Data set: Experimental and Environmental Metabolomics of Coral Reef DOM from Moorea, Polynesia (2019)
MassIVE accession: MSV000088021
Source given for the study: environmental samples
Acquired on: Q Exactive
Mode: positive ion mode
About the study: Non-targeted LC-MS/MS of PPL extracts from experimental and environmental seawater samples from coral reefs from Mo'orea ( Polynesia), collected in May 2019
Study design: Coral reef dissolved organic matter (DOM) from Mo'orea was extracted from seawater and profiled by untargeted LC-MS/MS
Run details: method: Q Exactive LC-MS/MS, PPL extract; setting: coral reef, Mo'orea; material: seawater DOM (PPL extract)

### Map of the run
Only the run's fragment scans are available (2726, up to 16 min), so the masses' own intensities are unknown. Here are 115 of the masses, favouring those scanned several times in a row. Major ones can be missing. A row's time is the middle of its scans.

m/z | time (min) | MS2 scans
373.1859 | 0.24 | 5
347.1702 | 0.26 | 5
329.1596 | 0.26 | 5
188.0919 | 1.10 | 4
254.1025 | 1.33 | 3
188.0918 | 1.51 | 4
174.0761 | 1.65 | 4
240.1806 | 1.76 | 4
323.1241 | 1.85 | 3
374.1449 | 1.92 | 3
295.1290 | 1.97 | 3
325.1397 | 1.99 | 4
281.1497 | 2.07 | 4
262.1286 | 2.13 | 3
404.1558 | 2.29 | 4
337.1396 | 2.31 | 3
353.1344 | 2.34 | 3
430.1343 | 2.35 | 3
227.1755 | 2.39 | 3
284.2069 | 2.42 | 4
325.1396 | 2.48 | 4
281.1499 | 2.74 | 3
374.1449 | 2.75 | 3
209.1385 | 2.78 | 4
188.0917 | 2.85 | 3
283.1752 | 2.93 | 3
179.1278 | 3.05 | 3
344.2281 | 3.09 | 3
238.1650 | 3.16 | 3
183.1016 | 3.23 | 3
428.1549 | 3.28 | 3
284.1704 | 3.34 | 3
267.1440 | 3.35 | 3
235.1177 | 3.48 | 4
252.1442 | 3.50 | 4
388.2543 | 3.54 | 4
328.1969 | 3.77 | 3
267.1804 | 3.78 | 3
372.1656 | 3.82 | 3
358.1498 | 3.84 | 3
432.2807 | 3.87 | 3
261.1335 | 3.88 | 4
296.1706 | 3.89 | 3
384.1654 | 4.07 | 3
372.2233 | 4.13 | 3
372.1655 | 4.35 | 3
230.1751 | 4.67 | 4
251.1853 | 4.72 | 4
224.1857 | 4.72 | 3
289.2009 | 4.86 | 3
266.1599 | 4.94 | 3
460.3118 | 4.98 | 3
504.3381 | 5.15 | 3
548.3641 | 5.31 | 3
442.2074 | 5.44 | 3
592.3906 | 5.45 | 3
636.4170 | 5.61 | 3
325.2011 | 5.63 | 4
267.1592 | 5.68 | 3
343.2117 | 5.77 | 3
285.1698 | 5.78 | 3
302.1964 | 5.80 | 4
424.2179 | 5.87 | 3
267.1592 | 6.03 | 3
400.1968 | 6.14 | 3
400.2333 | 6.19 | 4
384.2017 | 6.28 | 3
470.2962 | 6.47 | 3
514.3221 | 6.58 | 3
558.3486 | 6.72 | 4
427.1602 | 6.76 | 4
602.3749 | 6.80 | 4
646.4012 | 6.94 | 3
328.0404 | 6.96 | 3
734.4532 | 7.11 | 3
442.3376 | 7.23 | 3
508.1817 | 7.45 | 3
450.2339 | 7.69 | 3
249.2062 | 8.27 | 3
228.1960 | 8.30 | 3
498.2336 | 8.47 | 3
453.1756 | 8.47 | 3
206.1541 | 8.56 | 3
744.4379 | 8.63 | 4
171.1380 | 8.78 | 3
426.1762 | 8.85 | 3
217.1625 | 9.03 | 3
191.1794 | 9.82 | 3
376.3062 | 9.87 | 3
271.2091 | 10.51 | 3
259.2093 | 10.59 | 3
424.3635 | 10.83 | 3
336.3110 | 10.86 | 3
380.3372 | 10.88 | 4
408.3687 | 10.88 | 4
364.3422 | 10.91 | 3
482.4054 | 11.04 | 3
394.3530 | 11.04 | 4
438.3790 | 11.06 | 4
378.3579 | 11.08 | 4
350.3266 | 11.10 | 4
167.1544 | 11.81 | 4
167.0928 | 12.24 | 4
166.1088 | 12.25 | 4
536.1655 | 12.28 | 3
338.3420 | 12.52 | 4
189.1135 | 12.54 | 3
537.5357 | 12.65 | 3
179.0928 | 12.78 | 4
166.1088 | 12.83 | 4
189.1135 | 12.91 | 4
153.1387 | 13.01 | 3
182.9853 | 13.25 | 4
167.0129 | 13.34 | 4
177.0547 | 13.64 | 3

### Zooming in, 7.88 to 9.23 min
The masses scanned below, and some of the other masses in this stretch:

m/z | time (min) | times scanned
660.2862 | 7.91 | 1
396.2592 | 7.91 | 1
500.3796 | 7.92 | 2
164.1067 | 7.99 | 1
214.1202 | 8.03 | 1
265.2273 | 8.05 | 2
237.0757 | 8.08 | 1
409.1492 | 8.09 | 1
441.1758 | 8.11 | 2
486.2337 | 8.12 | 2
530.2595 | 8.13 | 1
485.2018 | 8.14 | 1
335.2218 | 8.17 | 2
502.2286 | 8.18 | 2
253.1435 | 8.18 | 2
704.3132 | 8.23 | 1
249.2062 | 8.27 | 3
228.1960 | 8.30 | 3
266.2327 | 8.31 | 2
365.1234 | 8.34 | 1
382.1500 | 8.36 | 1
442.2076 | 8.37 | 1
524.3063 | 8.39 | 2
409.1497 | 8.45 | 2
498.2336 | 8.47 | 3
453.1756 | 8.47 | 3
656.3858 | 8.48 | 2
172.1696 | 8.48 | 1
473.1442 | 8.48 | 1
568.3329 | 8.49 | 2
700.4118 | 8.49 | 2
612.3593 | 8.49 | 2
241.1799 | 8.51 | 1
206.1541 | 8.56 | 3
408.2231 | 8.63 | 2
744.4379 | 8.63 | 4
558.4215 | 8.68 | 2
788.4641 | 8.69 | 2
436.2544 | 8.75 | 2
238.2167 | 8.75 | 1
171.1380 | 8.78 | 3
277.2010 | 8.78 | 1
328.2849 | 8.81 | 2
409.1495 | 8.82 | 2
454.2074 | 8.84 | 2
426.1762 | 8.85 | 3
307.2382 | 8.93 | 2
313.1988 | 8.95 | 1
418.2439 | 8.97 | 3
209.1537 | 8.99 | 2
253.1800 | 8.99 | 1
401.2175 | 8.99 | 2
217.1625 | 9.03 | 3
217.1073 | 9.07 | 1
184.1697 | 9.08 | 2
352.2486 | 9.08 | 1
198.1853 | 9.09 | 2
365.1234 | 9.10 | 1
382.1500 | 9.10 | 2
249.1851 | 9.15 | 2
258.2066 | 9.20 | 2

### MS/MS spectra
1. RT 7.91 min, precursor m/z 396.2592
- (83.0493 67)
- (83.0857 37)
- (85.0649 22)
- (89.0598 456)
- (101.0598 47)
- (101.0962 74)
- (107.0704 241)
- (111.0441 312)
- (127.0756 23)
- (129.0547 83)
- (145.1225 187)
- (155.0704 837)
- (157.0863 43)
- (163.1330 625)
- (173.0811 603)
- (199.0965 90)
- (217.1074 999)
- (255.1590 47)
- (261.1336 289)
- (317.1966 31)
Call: Likely formula C18H34O8 ([M+NH4]+, ion C18H38NO8+).
Fragment ions:
  83.0493 = C5H7O+
  89.0598 = C4H9O2+
  101.0598 = C5H9O2+
  101.0962 = C6H13O+
  107.0704 = C4H11O3+
  111.0441 = C6H7O2+
  129.0547 = C6H9O3+
  145.1225 = C8H17O2+
  155.0704 = C8H11O3+
  157.0863 = C8H13O3+
  163.1330 = C8H19O3+
  173.0811 = C8H13O4+
  199.0965 = C10H15O4+
  217.1074 = C10H17O5+
Possible structures for C18H34O8 [M+NH4]+ (probability):
  CCCCOCCOCCOC(=O)CCCCC(=O)OCCOCCO (in silico) 0.19
  other 0.81

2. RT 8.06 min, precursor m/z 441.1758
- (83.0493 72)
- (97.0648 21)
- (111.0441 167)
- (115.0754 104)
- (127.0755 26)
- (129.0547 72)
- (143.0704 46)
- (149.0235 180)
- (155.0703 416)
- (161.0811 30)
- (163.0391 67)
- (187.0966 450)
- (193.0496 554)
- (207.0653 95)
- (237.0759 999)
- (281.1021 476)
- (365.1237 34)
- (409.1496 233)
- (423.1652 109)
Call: Likely formula C21H28O10 ([M+H]+, ion C21H29O10+).
Fragment ions:
  83.0493 = C5H7O+
  111.0441 = C6H7O2+
  115.0754 = C6H11O2+
  129.0547 = C6H9O3+
  143.0704 = C7H11O3+
  149.0235 = C8H5O3+
  155.0703 = C8H11O3+
  163.0391 = C9H7O3+
  187.0966 = C9H15O4+
  193.0496 = C10H9O4+
  207.0653 = C11H11O4+
  237.0759 = C12H13O5+
  281.1021 = C14H17O6+
  409.1496 = C20H25O9+ (CH4O lost)
  423.1652 = C21H27O9+ (H2O lost)

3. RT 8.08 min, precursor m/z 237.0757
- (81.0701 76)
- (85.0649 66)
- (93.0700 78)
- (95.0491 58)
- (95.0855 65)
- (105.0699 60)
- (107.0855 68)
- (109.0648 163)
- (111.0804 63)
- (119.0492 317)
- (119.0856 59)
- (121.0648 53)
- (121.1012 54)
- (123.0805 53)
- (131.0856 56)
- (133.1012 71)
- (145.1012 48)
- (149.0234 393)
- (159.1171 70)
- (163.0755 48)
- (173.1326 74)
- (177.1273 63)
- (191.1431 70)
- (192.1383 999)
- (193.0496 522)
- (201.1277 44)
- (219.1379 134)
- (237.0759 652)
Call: Ion formula probably C12H13O5+. May be an in-source fragment.
Fragment ions:
  81.0701 = C6H9+
  85.0649 = C5H9O+
  93.0700 = C7H9+
  95.0491 = C6H7O+
  105.0699 = C8H9+
  107.0855 = C8H11+
  109.0648 = C7H9O+
  119.0492 = C8H7O+
  119.0856 = C9H11+
  121.0648 = C8H9O+
  121.1012 = C9H13+
  123.0805 = C8H11O+
  131.0856 = C10H11+
  149.0234 = C8H5O3+ (C4H8O2 lost)
  163.0755 = C10H11O2+ (C2H2O3 lost)
  193.0496 = C10H9O4+ (C2H4O lost)
  237.0759 = precursor

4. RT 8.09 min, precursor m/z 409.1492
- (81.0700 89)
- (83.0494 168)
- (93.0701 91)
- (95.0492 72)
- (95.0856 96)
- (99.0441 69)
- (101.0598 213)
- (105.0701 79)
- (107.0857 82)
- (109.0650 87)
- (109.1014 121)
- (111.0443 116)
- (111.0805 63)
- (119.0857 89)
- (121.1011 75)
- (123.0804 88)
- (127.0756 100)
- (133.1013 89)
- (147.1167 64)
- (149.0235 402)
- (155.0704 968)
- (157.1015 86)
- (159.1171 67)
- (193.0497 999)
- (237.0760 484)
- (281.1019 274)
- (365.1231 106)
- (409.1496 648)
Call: Likely formula C20H24O9 ([M+H]+, ion C20H25O9+). Likely class: Carboxylic acids and derivatives.
Fragment ions:
  81.0700 = C6H9+
  83.0494 = C5H7O+
  93.0701 = C7H9+
  95.0492 = C6H7O+
  95.0856 = C7H11+
  99.0441 = C5H7O2+
  101.0598 = C5H9O2+
  105.0701 = C8H9+
  107.0857 = C8H11+
  109.0650 = C7H9O+
  109.1014 = C8H13+
  111.0443 = C6H7O2+
  111.0805 = C7H11O+
  119.0857 = C9H11+
  121.1011 = C9H13+
  123.0804 = C8H11O+
  127.0756 = C7H11O2+
  133.1013 = C10H13+
  147.1167 = C11H15+
  149.0235 = C8H5O3+
  155.0704 = C8H11O3+
  157.1015 = C12H13+
  159.1171 = C12H15+
  193.0497 = C10H9O4+
  237.0760 = C12H13O5+
  281.1019 = C14H17O6+
  365.1231 = C18H21O8+ (C2H4O lost)
  409.1496 = precursor
Possible structures for C20H24O9 [M+H]+ (probability):
  O=C1CCCCC(=O)OCCOC(=O)c2ccccc2C(=O)OCCOCCO1 0.09
  O=C1CCCCC(=O)OCCOC(=O)c2cccc(c2)C(=O)OCCOCCO1 0.09
  other 0.82

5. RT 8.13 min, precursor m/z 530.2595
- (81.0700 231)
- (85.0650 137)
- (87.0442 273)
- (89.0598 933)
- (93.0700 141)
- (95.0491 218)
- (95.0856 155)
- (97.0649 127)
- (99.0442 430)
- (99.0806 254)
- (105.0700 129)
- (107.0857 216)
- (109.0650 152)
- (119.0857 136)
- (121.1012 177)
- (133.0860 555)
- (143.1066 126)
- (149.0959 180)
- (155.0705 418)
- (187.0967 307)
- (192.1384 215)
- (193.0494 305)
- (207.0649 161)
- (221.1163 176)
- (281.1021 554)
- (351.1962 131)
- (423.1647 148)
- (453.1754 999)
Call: Composition C25H40NO11+; not identified further.
Fragment ions:
  81.0700 = C6H9+
  85.0650 = C5H9O+
  87.0442 = C4H7O2+
  89.0598 = C4H9O2+
  93.0700 = C7H9+
  95.0491 = C6H7O+
  95.0856 = C7H11+
  97.0649 = C6H9O+
  99.0442 = C5H7O2+
  99.0806 = C6H11O+
  105.0700 = C8H9+
  107.0857 = C8H11+
  109.0650 = C7H9O+
  119.0857 = C9H11+
  121.1012 = C9H13+
  133.0860 = C6H13O3+
  143.1066 = C8H15O2+
  149.0959 = C10H13O+
  155.0705 = C8H11O3+
  187.0967 = C9H15O4+
  192.1384 = C12H18NO+
  193.0494 = C10H9O4+
  207.0649 = C11H11O4+
  281.1021 = C14H17O6+
  351.1962 = C23H27O3+
  453.1754 = C22H29O10+

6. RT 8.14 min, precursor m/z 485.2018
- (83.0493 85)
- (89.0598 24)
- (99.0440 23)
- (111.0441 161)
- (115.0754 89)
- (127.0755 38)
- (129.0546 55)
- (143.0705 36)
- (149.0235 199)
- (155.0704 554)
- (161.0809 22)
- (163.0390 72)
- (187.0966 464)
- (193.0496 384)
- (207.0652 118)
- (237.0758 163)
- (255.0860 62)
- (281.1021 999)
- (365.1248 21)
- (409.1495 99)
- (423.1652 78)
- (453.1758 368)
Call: Likely formula C23H32O11 ([M+H]+, ion C23H33O11+).
Fragment ions:
  83.0493 = C5H7O+
  111.0441 = C6H7O2+
  115.0754 = C6H11O2+
  129.0546 = C6H9O3+
  149.0235 = C8H5O3+
  155.0704 = C8H11O3+
  163.0390 = C9H7O3+
  187.0966 = C9H15O4+
  193.0496 = C10H9O4+
  207.0652 = C11H11O4+
  237.0758 = C12H13O5+
  255.0860 = C12H15O6+
  281.1021 = C14H17O6+
  409.1495 = C20H25O9+ (C3H8O2 lost)
  423.1652 = C21H27O9+ (C2H6O2 lost)
  453.1758 = C22H29O10+ (CH4O lost)

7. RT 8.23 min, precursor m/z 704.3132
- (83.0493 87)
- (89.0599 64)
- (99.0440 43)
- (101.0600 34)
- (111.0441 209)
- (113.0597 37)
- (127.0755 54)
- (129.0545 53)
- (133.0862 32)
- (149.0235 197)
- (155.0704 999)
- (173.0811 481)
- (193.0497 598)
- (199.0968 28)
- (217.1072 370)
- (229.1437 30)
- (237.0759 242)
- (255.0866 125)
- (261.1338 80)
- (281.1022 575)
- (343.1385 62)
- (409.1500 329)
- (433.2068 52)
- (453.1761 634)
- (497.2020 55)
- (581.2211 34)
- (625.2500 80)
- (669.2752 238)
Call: Likely formula C32H46O16 ([M+NH4]+, ion C32H50NO16+).
Fragment ions:
  83.0493 = C5H7O+
  89.0599 = C4H9O2+
  99.0440 = C5H7O2+
  111.0441 = C6H7O2+
  127.0755 = C7H11O2+
  129.0545 = C6H9O3+
  149.0235 = C8H5O3+
  155.0704 = C8H11O3+
  173.0811 = C8H13O4+
  193.0497 = C10H9O4+
  217.1072 = C10H17O5+
  237.0759 = C12H13O5+
  255.0866 = C12H15O6+
  261.1338 = C12H21O6+
  281.1022 = C14H17O6+
  343.1385 = C16H23O8+
  409.1500 = C20H25O9+
  433.2068 = C20H33O10+
  453.1761 = C22H29O10+
  497.2020 = C24H33O11+
  625.2500 = C30H41O14+
  669.2752 = C32H45O15+ (H2O + NH3 lost)

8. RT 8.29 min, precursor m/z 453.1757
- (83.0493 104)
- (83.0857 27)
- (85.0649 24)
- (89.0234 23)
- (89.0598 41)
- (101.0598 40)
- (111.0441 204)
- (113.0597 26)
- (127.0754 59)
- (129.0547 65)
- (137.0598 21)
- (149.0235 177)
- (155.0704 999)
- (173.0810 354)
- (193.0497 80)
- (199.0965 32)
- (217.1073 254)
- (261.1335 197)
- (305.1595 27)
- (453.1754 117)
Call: Ion formula probably C22H29O10+. Likely class: Carboxylic acids and derivatives.
Fragment ions:
  83.0493 = C5H7O+
  89.0598 = C4H9O2+
  101.0598 = C5H9O2+
  111.0441 = C6H7O2+
  127.0754 = C7H11O2+
  129.0547 = C6H9O3+
  149.0235 = C8H5O3+
  155.0704 = C8H11O3+
  173.0810 = C8H13O4+
  193.0497 = C10H9O4+
  217.1073 = C10H17O5+
  261.1335 = C12H21O6+
  453.1754 = precursor

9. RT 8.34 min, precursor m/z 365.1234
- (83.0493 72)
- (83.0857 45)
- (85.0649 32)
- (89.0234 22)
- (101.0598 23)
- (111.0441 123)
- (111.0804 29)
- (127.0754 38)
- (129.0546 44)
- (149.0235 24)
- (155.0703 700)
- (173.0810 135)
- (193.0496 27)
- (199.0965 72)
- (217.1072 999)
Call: Ion formula probably C18H21O8+.
Fragment ions:
  83.0493 = C5H7O+
  83.0857 = C6H11+
  111.0441 = C6H7O2+
  129.0546 = C6H9O3+
  155.0703 = C8H11O3+
  173.0810 = C8H13O4+
  199.0965 = C10H15O4+
  217.1072 = C10H17O5+

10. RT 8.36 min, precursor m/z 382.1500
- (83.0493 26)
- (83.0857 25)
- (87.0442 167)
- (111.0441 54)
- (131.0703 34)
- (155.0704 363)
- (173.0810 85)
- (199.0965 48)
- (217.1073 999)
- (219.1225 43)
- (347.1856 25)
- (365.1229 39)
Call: Likely formula C18H20O8 ([M+NH4]+, ion C18H24NO8+). Likely class: Carboxylic acids and derivatives.
Fragment ions:
  87.0442 = C4H7O2+
  111.0441 = C6H7O2+
  155.0704 = C8H11O3+
  173.0810 = C8H13O4+
  199.0965 = C10H15O4+
  217.1073 = C10H17O5+
  219.1225 = C10H19O5+
Possible structures for C18H20O8 [M+NH4]+ (probability):
  O=C1CCCCC(=O)OCCOC(=O)c2cccc(c2)C(=O)OCCO1 0.11
  O=C1CCCCC(=O)OCCOC(=O)c2ccccc2C(=O)OCCO1 (in silico) 0.08
  other 0.81

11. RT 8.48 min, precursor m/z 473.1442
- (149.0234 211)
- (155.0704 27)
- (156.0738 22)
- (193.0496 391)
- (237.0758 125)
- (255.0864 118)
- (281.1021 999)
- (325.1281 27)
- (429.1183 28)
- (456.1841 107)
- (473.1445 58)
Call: Ion formula probably C24H25O10+.
Fragment ions:
  149.0234 = C8H5O3+
  193.0496 = C10H9O4+
  237.0758 = C12H13O5+
  255.0864 = C12H15O6+
  281.1021 = C14H17O6+
  473.1445 = precursor

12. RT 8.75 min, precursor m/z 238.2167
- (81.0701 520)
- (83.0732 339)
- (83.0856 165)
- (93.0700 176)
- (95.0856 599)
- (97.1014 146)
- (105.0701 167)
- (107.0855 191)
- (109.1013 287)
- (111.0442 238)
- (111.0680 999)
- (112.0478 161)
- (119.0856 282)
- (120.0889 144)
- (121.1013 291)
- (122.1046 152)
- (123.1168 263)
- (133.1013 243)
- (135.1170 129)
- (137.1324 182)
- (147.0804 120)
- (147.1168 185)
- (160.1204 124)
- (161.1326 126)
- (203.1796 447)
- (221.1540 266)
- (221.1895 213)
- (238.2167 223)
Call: Ion formula probably C15H28NO+.
Fragment ions:
  81.0701 = C6H9+
  83.0856 = C6H11+
  93.0700 = C7H9+
  95.0856 = C7H11+
  97.1014 = C7H13+
  105.0701 = C8H9+
  107.0855 = C8H11+
  109.1013 = C8H13+
  119.0856 = C9H11+
  121.1013 = C9H13+
  123.1168 = C9H15+
  135.1170 = C10H15+
  137.1324 = C10H17+
  161.1326 = C12H17+
  203.1796 = C15H23+ (H2O + NH3 lost)
  221.1895 = C15H25O+ (NH3 lost)
  238.2167 = precursor

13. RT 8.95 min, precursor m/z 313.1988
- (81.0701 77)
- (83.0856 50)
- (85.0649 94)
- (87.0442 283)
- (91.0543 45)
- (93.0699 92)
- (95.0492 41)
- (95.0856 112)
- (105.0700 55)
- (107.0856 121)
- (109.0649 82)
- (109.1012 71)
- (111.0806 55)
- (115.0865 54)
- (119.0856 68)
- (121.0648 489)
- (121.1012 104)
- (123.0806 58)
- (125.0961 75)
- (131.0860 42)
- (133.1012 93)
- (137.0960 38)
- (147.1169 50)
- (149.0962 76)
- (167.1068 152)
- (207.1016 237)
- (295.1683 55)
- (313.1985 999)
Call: Likely formula C15H30O5 ([M+Na]+, ion C15H30NaO5+). Another ion of the same compound would help confirm this.
Fragment ions:
  81.0701 = C6H9+
  83.0856 = C6H11+
  85.0649 = C5H9O+
  87.0442 = C4H7O2+
  91.0543 = C7H7+
  93.0699 = C7H9+
  95.0492 = C6H7O+
  95.0856 = C7H11+
  105.0700 = C8H9+
  107.0856 = C8H11+
  109.0649 = C7H9O+
  109.1012 = C8H13+
  111.0806 = C7H11O+
  119.0856 = C9H11+
  121.0648 = C8H9O+
  121.1012 = C9H13+
  123.0806 = C8H11O+
  125.0961 = C8H13O+
  131.0860 = C10H11+
  133.1012 = C10H13+
  137.0960 = C9H13O+
  147.1169 = C11H15+
  149.0962 = C10H13O+
  167.1068 = C10H15O2+
  313.1985 = precursor

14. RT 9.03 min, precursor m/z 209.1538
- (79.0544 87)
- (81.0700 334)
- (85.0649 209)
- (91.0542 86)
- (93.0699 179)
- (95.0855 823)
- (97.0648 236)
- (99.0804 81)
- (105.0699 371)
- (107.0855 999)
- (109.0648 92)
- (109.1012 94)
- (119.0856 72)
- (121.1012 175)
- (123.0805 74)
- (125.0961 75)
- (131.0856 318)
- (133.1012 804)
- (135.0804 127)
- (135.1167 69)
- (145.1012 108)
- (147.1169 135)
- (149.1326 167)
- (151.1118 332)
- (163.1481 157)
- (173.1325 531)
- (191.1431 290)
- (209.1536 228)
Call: Composition C13H21O2+; not identified further.
Fragment ions:
  79.0544 = C6H7+
  81.0700 = C6H9+
  85.0649 = C5H9O+
  91.0542 = C7H7+
  93.0699 = C7H9+
  95.0855 = C7H11+
  97.0648 = C6H9O+
  99.0804 = C6H11O+
  105.0699 = C8H9+
  107.0855 = C8H11+
  109.0648 = C7H9O+
  109.1012 = C8H13+
  119.0856 = C9H11+ (C4H10O2 lost)
  121.1012 = C9H13+ (C4H8O2 lost)
  123.0805 = C8H11O+ (C5H10O lost)
  125.0961 = C8H13O+ (C5H8O lost)
  131.0856 = C10H11+
  133.1012 = C10H13+ (C3H8O2 lost)
  135.0804 = C9H11O+ (C4H10O lost)
  135.1167 = C10H15+ (C3H6O2 lost)
  145.1012 = C11H13+
  147.1169 = C11H15+ (C2H6O2 lost)
  149.1326 = C11H17+ (C2H4O2 lost)
  151.1118 = C10H15O+ (C3H6O lost)
  163.1481 = C12H19+ (CH2O2 lost)
  173.1325 = C13H17+ (2 H2O lost)
  191.1431 = C13H19O+ (H2O lost)
  209.1536 = precursor

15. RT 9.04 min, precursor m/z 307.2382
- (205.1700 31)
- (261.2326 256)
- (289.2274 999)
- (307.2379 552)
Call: Composition C18H31N2O2+; not identified further.
Fragment ions:
  261.2326 = C17H29N2+ (CH2O2 lost)
  289.2274 = C18H29N2O+ (H2O lost)
  307.2379 = precursor

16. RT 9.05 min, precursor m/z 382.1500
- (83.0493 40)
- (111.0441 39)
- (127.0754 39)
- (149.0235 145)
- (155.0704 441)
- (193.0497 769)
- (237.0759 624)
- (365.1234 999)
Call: Likely formula C18H20O8 ([M+NH4]+, ion C18H24NO8+). Likely class: Carboxylic acids and derivatives.
Fragment ions:
  83.0493 = C5H7O+
  149.0235 = C8H5O3+
  155.0704 = C8H11O3+
  193.0497 = C10H9O4+
  237.0759 = C12H13O5+
  365.1234 = C18H21O8+ (NH3 lost)
Possible structures for C18H20O8 [M+NH4]+ (probability):
  O=C1CCCCC(=O)OCCOC(=O)c2cccc(c2)C(=O)OCCO1 0.15
  O=C1CCCCC(=O)OCCOC(=O)c2ccccc2C(=O)OCCO1 (in silico) 0.05
  O=C1CCCCC(=O)OCCOC(=O)c2ccc(cc2)C(=O)OCCO1 (in silico) 0.03
  other 0.77

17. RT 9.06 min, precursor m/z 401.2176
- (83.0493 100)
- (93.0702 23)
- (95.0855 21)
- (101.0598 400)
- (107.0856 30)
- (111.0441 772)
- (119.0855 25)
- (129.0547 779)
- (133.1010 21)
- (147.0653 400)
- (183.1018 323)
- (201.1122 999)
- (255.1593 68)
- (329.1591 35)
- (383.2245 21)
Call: Composition C20H33O8+; not identified further. Likely class: Carboxylic acids and derivatives.
Fragment ions:
  83.0493 = C5H7O+
  101.0598 = C5H9O2+
  111.0441 = C6H7O2+
  129.0547 = C6H9O3+
  147.0653 = C6H11O4+
  183.1018 = C10H15O3+
  201.1122 = C10H17O4+
  255.1593 = C14H23O4+

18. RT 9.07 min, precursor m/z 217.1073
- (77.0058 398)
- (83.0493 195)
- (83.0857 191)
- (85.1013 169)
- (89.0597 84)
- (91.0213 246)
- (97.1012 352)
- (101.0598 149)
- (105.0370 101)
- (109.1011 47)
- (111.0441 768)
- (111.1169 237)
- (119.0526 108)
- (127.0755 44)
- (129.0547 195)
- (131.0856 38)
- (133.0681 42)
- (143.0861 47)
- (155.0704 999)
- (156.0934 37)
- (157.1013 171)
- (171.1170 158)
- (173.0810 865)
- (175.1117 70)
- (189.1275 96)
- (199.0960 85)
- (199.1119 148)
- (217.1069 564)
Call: Composition C10H17O5+; not identified further.
Fragment ions:
  83.0493 = C5H7O+
  83.0857 = C6H11+
  85.1013 = C6H13+
  89.0597 = C4H9O2+
  97.1012 = C7H13+
  101.0598 = C5H9O2+
  109.1011 = C8H13+
  111.0441 = C6H7O2+
  111.1169 = C8H15+
  127.0755 = C7H11O2+ (C3H6O3 lost)
  129.0547 = C6H9O3+ (C4H8O2 lost)
  155.0704 = C8H11O3+ (C2H6O2 lost)
  173.0810 = C8H13O4+ (C2H4O lost)
  199.0960 = C10H15O4+ (H2O lost)
  217.1069 = precursor

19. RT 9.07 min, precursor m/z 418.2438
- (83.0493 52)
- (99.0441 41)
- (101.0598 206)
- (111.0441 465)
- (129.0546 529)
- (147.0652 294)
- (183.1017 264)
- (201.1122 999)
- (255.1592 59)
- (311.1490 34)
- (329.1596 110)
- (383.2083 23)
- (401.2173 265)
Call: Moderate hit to (AA-BD)2 cylic, O=C1CCCCC(=O)OCCCCOC(=O)CCCCC(=O)OCCCCO1; C20H32O8 as [M+NH4]+. The formula is firmer than the structure.
Fragment ions:
  83.0493 = C5H7O+
  101.0598 = C5H9O2+
  111.0441 = C6H7O2+
  129.0546 = C6H9O3+
  147.0652 = C6H11O4+
  183.1017 = C10H15O3+
  201.1122 = C10H17O4+
  255.1592 = C14H23O4+
  401.2173 = C20H33O8+ (NH3 lost)

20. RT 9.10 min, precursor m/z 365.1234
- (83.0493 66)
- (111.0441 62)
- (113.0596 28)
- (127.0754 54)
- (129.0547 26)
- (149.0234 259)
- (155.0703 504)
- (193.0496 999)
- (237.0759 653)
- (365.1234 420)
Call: Comes out with scan 16, and the two masses fit one molecule, C18H20O8, as [M+NH4]+ there and [M+H]+ here. That would make the ion C18H21O8+.
Fragment ions:
  83.0493 = C5H7O+
  111.0441 = C6H7O2+
  127.0754 = C7H11O2+
  149.0234 = C8H5O3+
  155.0703 = C8H11O3+
  193.0496 = C10H9O4+
  237.0759 = C12H13O5+
  365.1234 = precursor

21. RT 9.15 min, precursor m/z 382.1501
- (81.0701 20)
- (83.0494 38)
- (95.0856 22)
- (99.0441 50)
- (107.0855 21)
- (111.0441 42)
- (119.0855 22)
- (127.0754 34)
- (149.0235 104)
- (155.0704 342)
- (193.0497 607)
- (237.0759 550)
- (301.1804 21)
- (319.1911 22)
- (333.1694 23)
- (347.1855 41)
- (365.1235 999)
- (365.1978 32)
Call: Likely formula C18H20O8 ([M+NH4]+, ion C18H24NO8+). Likely class: Carboxylic acids and derivatives.
Fragment ions:
  99.0441 = C5H7O2+
  111.0441 = C6H7O2+
  149.0235 = C8H5O3+
  155.0704 = C8H11O3+
  193.0497 = C10H9O4+
  237.0759 = C12H13O5+
  365.1235 = C18H21O8+ (NH3 lost)
Possible structures for C18H20O8 [M+NH4]+ (probability):
  O=C1CCCCC(=O)OCCOC(=O)c2cccc(c2)C(=O)OCCO1 0.15
  O=C1CCCCC(=O)OCCOC(=O)c2ccccc2C(=O)OCCO1 (in silico) 0.05
  O=C1CCCCC(=O)OCCOC(=O)c2ccc(cc2)C(=O)OCCO1 (in silico) 0.03
  other 0.77

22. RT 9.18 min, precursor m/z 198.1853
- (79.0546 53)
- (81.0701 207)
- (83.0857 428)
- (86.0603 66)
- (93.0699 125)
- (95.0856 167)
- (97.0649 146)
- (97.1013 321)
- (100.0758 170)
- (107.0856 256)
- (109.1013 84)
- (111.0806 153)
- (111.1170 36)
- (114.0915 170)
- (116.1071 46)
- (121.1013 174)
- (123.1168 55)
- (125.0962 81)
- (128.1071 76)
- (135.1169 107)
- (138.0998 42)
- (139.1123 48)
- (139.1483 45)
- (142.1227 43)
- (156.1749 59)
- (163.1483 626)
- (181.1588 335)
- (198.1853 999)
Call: Composition C12H24NO+; not identified further.
Fragment ions:
  79.0546 = C6H7+
  81.0701 = C6H9+
  83.0857 = C6H11+
  86.0603 = C4H8NO+
  93.0699 = C7H9+
  95.0856 = C7H11+
  97.0649 = C6H9O+
  97.1013 = C7H13+
  100.0758 = C5H10NO+ (C7H14 lost)
  107.0856 = C8H11+
  109.1013 = C8H13+ (C4H11NO lost)
  111.0806 = C7H11O+ (C5H13N lost)
  111.1170 = C8H15+ (C4H9NO lost)
  114.0915 = C6H12NO+ (C6H12 lost)
  116.1071 = C6H14NO+ (C6H10 lost)
  121.1013 = C9H13+
  123.1168 = C9H15+ (C3H9NO lost)
  125.0962 = C8H13O+ (C4H11N lost)
  128.1071 = C7H14NO+ (C5H10 lost)
  135.1169 = C10H15+
  139.1123 = C9H15O+ (C3H9N lost)
  139.1483 = C10H19+ (C2H5NO lost)
  142.1227 = C8H16NO+ (C4H8 lost)
  156.1749 = C10H22N+ (C2H2O lost)
  163.1483 = C12H19+ (H2O + NH3 lost)
  181.1588 = C12H21O+ (NH3 lost)
  198.1853 = precursor

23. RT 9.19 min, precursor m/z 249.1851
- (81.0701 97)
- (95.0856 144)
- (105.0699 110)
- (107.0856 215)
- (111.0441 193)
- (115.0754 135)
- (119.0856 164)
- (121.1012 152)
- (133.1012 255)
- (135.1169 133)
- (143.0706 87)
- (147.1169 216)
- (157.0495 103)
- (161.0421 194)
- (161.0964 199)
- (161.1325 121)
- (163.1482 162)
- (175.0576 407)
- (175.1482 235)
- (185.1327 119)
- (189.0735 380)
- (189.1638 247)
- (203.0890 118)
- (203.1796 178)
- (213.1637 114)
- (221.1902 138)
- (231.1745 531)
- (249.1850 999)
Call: Composition C16H25O2+; not identified further.
Fragment ions:
  81.0701 = C6H9+
  95.0856 = C7H11+
  105.0699 = C8H9+
  107.0856 = C8H11+
  111.0441 = C6H7O2+
  115.0754 = C6H11O2+
  119.0856 = C9H11+
  121.1012 = C9H13+
  133.1012 = C10H13+
  135.1169 = C10H15+
  147.1169 = C11H15+
  161.0964 = C11H13O+ (C5H12O lost)
  161.1325 = C12H17+ (C4H8O2 lost)
  163.1482 = C12H19+ (C4H6O2 lost)
  175.1482 = C13H19+ (C3H6O2 lost)
  185.1327 = C14H17+
  189.1638 = C14H21+ (C2H4O2 lost)
  203.1796 = C15H23+ (CH2O2 lost)
  213.1637 = C16H21+ (2 H2O lost)
  221.1902 = C15H25O+ (CO lost)
  231.1745 = C16H23O+ (H2O lost)
  249.1850 = precursor

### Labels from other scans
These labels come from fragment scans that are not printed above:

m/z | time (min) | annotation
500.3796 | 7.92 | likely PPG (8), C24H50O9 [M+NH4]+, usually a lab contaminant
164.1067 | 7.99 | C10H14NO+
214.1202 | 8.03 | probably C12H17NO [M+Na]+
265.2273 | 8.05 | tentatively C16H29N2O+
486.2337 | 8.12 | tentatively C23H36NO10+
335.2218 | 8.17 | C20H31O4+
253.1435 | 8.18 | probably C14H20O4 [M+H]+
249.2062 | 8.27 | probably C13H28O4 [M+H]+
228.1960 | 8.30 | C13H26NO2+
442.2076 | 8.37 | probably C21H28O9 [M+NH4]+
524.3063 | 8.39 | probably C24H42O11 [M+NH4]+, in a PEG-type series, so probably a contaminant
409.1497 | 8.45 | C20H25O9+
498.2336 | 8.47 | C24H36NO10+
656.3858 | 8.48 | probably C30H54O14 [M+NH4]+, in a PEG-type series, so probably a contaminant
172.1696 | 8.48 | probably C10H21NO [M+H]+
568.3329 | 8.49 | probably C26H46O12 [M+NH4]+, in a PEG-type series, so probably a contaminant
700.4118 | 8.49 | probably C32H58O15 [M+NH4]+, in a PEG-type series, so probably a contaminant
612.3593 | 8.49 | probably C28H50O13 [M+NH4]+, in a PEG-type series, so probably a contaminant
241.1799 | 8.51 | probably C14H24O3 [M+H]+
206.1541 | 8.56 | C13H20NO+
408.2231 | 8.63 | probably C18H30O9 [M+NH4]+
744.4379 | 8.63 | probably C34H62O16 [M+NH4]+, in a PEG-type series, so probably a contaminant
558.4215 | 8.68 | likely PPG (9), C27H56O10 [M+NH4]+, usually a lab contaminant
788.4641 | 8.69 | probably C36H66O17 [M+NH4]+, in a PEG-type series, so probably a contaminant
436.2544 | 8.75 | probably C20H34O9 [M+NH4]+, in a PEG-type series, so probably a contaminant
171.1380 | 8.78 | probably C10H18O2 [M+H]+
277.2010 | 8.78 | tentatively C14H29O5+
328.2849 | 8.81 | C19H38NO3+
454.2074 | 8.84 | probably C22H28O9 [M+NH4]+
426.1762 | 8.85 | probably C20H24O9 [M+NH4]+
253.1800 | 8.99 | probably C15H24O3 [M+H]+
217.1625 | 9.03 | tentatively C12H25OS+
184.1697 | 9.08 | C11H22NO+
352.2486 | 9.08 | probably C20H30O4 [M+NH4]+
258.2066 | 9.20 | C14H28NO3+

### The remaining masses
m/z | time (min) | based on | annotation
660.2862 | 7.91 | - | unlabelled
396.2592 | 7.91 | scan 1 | probably C18H34O8 [M+NH4]+
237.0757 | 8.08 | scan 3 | tentatively C12H13O5+
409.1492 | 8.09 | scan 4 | probably C20H24O9 [M+H]+
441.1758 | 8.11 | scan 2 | probably C21H28O10 [M+H]+
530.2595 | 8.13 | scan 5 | C25H40NO11+
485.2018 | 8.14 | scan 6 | probably C23H32O11 [M+H]+
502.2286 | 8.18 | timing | probably [M+NH4]+ of the molecule that gives 485.2018 (C23H32O11)
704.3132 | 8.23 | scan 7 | probably C32H46O16 [M+NH4]+
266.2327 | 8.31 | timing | probably [M+NH4]+ of the molecule that gives 249.2062 (C13H28O4)
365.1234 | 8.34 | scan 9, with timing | probably [M+H]+ of the molecule that gives 382.1500 (C18H20O8)
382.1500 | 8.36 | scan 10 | probably C18H20O8 [M+NH4]+
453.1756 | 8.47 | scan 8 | tentatively C22H29O10+
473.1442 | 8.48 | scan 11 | tentatively C24H25O10+
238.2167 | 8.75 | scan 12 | tentatively C15H28NO+
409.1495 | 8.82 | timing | probably [M+H]+ of the molecule that gives 426.1762 (C20H24O9)
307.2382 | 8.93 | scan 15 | C18H31N2O2+
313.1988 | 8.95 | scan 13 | probably C15H30O5 [M+Na]+
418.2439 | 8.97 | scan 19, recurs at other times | tentatively (AA-BD)2 cylic or an isomer, C20H32O8 [M+NH4]+, usually a lab contaminant (perhaps background, or a peak's tail)
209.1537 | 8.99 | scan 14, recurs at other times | C13H21O2+ (perhaps background, or a peak's tail)
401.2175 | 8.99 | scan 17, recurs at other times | C20H33O8+ (perhaps background, or a peak's tail)
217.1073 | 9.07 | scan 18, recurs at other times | C10H17O5+ (perhaps background, or a peak's tail)
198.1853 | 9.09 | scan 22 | C12H24NO+
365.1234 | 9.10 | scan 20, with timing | probably [M+H]+ of the molecule that gives 382.1500 (C18H20O8)
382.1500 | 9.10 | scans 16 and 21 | probably C18H20O8 [M+NH4]+
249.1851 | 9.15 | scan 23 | C16H25O2+

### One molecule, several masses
- At 8.14 min, 2 masses probably come from one molecule, C23H32O11: 485.2018 [M+H]+ and 502.2286 [M+NH4]+.
- At 8.27 min, 2 masses probably come from one molecule, C13H28O4: 249.2062 [M+H]+ and 266.2327 [M+NH4]+.
- At 8.36 min, 2 masses probably come from one molecule, C18H20O8: 382.1500 [M+NH4]+ and 365.1234 [M+H]+.
- At 8.85 min, 2 masses probably come from one molecule, C20H24O9: 426.1762 [M+NH4]+ and 409.1495 [M+H]+.
- At 9.10 min, 2 masses probably come from one molecule, C18H20O8: 382.1500 [M+NH4]+ and 365.1234 [M+H]+.